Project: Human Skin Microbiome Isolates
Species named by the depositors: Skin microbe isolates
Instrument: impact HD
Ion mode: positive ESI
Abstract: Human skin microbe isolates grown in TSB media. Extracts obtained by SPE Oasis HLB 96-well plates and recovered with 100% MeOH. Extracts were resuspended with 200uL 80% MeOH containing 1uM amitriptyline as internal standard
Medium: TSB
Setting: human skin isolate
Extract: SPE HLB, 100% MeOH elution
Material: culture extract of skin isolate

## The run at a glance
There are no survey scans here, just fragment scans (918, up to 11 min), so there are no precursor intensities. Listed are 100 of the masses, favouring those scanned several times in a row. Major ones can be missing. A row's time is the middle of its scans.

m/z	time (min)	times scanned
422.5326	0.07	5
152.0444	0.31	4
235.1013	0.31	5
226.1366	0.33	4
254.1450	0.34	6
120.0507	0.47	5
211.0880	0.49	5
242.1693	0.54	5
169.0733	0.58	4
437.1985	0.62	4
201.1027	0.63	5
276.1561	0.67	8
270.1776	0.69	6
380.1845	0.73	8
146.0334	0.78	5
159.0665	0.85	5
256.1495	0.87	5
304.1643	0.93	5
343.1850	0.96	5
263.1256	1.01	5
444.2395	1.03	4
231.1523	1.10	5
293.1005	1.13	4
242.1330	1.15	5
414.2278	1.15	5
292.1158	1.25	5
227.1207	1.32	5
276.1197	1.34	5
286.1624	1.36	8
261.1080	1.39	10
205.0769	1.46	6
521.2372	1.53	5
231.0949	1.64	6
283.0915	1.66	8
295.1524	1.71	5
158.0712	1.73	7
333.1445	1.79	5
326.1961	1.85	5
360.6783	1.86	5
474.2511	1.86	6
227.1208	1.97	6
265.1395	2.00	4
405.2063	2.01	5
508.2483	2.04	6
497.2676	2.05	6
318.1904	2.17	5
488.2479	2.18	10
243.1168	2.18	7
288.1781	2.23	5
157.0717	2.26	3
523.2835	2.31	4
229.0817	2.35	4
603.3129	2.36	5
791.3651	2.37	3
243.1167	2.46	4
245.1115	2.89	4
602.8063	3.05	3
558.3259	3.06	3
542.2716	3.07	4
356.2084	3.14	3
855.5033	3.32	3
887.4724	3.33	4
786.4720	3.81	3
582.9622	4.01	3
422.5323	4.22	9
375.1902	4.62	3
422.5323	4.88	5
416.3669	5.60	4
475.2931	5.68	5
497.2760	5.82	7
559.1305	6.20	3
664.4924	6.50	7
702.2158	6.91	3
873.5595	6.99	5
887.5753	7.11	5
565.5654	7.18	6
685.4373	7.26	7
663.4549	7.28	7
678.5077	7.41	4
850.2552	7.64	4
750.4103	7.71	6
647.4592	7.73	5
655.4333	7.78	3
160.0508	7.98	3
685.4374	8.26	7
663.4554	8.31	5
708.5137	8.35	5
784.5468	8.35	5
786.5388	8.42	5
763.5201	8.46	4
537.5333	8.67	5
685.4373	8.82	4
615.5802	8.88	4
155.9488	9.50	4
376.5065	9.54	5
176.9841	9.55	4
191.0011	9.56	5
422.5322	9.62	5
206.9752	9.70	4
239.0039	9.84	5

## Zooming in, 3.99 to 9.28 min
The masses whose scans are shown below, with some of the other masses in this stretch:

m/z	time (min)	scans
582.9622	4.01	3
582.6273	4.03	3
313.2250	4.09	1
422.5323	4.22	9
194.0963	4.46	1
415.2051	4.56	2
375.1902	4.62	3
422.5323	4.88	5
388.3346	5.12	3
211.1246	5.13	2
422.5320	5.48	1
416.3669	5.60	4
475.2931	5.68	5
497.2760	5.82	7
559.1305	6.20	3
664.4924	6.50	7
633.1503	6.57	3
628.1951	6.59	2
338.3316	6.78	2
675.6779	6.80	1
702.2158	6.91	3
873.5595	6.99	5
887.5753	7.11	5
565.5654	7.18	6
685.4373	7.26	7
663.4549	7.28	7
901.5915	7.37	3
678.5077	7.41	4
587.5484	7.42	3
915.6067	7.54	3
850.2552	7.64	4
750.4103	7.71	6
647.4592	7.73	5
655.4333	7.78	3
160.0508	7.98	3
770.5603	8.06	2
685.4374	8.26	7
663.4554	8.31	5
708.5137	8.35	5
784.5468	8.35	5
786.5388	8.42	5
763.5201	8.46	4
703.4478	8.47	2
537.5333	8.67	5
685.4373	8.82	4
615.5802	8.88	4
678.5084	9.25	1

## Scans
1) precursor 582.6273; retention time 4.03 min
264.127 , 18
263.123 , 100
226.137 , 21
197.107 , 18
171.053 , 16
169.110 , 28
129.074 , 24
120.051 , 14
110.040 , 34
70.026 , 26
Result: Unassigned.

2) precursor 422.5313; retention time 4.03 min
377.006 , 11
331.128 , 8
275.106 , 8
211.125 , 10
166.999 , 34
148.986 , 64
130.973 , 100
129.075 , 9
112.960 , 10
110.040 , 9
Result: Reads as inorganic or metal-containing ion.

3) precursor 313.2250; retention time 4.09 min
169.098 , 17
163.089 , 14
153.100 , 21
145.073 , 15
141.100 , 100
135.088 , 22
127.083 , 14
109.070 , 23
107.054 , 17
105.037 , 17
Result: Not annotated.

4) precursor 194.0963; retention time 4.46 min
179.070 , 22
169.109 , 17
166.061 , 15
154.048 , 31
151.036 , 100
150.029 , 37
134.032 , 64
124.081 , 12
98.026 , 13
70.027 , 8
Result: No annotation.

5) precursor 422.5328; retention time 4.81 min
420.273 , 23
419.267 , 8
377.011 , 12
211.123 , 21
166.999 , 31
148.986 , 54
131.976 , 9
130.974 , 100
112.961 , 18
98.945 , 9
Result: Reads as inorganic or metal-containing ion.

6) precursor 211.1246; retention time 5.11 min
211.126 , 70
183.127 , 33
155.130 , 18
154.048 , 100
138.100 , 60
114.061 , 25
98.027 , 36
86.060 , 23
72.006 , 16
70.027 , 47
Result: No confident match or formula.

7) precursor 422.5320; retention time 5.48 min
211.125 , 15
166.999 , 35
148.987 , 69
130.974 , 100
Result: Reads as inorganic or metal-containing ion.

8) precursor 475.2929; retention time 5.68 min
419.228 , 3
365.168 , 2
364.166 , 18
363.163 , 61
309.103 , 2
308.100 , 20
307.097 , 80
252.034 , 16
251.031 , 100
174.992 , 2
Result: Tentative composition C26H35N8O+. This ion alone may not settle the call. Some main peaks are unassigned, so the spectrum may be mixed.

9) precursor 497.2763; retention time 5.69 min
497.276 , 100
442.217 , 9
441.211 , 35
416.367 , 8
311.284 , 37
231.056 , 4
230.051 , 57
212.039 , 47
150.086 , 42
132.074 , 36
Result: Tentative composition C26H34N8NaO+. A better scan would help confirm this. Some main peaks are unassigned, so the spectrum may be mixed.

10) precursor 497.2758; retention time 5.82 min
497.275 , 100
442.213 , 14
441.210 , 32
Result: Tentative composition C27H37N4O5+. A better scan would help confirm this.

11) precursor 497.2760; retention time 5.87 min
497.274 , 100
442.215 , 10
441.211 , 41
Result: Tentative composition C27H37N4O5+. A better scan would help confirm this.

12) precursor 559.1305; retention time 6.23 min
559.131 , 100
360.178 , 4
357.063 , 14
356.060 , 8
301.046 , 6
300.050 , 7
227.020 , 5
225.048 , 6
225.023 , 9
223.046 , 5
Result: Tentative composition C26H25ClN6NaO3S+. A better scan would help confirm this.
Chance of each structure for C26H25ClN6O3S [M+Na]+:
0.08 N#CCCN(C1CCCC1)S(=O)(=O)c1ccc(Nc2ncc3c(n2)-c2ccc(Cl)cc2NC(=O)C3)cc1
0.03 [C-]#[N+]CCN(C1CCCC1)S(=O)(=O)c1ccc(Nc2ncc3c(n2)-c2ccc(Cl)cc2NC(=O)C3)cc1
0.89 something else
Peak formulas, by exact mass:
559.131: C26H25ClN6NaO3S+ precursor
300.050: C13H12ClN3NaO2+

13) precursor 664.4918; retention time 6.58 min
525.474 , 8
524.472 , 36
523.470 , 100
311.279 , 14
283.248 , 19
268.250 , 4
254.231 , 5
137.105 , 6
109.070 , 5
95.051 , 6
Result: PE 30:0, C35H70NO8P, [M+H]+; phosphatidylethanolamine by its class-specific fragments. Only the total of carbons and double bonds is known.

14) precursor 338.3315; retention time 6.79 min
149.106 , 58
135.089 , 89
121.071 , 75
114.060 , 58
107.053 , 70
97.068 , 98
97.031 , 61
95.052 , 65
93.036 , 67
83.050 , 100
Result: Fragments with one fitting formula: 83.050 C5H7O+.

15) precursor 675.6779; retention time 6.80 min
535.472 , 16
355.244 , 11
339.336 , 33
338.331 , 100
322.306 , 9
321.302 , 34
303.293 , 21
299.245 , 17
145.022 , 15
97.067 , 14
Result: Unassigned.

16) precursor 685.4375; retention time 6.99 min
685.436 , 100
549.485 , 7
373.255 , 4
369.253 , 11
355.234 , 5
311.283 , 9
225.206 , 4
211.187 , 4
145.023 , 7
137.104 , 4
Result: Composition C42H63NaO4P+; not identified further. This ion alone may not settle the call.

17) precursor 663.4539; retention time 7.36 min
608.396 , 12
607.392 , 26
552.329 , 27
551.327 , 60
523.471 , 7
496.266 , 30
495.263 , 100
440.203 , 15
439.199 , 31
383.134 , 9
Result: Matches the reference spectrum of Tris(2,4-di-tert-butylphenyl)phosphate. Formula C42H63O4P, ion [M+H]+, structure CC(C)(C)c1ccc(OP(=O)(Oc2ccc(C(C)(C)C)cc2C(C)(C)C)Oc2ccc(C(C)(C)C)cc2C(C)(C)C)c(C(C)(C)C)c1. Regioisomers cannot be ruled out by MS2.
Peak formulas, by exact mass:
607.392: C38H56O4P+ (loss of C4H8)
551.327: C34H48O4P+

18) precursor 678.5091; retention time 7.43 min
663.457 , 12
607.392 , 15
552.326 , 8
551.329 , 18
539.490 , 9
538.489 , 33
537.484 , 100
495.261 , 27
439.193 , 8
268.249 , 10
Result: Level 3: PE 31:0 | C36H72NO8P | [M+H]+.

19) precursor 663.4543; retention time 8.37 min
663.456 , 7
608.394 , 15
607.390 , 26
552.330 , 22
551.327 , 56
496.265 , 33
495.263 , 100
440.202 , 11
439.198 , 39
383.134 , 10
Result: [M+H]+ of Tris(2,4-di-tert-butylphenyl)phosphate (C42H63O4P); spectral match. CC(C)(C)c1ccc(OP(=O)(Oc2ccc(C(C)(C)C)cc2C(C)(C)C)Oc2ccc(C(C)(C)C)cc2C(C)(C)C)c(C(C)(C)C)c1 No standard was run, so an isomer is possible.
Peak formulas, by exact mass:
663.456: C42H64O4P+ precursor
607.390: C38H56O4P+ (loss of C4H8)
551.327: C34H48O4P+

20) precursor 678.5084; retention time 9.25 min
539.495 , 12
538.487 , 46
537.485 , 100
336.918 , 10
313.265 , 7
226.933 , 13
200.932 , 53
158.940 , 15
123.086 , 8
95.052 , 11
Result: phosphatidylethanolamine; PE 31:0; C36H72NO8P; [M+H]+.

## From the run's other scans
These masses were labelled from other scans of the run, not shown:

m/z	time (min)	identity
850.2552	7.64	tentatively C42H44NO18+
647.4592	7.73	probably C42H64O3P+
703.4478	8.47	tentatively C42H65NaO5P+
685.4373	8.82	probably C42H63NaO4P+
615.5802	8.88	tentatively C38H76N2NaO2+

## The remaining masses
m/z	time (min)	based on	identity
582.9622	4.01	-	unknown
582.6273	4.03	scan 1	unknown
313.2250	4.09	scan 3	unknown
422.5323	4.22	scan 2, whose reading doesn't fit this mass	unknown
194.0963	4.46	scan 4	unknown
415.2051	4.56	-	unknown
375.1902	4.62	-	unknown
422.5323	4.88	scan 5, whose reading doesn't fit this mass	unknown
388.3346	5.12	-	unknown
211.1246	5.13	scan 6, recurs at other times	unknown (perhaps background, or a peak's tail)
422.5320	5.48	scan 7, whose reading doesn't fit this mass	unknown
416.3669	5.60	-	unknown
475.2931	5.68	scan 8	tentatively C26H35N8O+ (the spectrum may be mixed)
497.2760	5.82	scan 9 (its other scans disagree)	tentatively C26H34N8NaO+ (the spectrum may be mixed)
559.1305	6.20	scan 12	tentatively C26H25ClN6NaO3S+
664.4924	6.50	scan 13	PE 30:0, C35H70NO8P [M+H]+
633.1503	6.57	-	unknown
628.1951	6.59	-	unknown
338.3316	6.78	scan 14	unknown
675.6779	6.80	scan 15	unknown
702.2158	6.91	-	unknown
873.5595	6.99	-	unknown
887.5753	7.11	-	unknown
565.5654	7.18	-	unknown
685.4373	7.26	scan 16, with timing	probably [M+Na]+ of the molecule that gives 663.4549 (putatively Tris(2,4-di-tert-butylphenyl)phosphate), usually a lab contaminant
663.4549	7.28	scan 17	putatively Tris(2,4-di-tert-butylphenyl)phosphate, C42H63O4P [M+H]+, usually a lab contaminant
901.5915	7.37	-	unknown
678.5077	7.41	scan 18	PE 31:0, C36H72NO8P [M+H]+
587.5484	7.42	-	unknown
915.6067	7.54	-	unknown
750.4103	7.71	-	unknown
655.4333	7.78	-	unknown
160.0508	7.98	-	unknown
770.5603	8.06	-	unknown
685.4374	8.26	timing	probably [M+Na]+ of the molecule that gives 663.4554 (putatively Tris(2,4-di-tert-butylphenyl)phosphate), usually a lab contaminant
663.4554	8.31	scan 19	putatively Tris(2,4-di-tert-butylphenyl)phosphate, C42H63O4P [M+H]+, usually a lab contaminant
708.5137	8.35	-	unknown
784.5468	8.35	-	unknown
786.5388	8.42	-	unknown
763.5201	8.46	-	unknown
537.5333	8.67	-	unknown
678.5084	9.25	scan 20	PE 31:0, C36H72NO8P [M+H]+

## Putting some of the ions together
- At 7.28 min, 2 masses probably come from one molecule, putatively Tris(2,4-di-tert-butylphenyl)phosphate (C42H63O4P), usually a lab contaminant: 663.4549 [M+H]+ and 685.4373 [M+Na]+.
- At 8.31 min, 2 masses probably come from one molecule, putatively Tris(2,4-di-tert-butylphenyl)phosphate (C42H63O4P), usually a lab contaminant: 663.4554 [M+H]+ and 685.4374 [M+Na]+.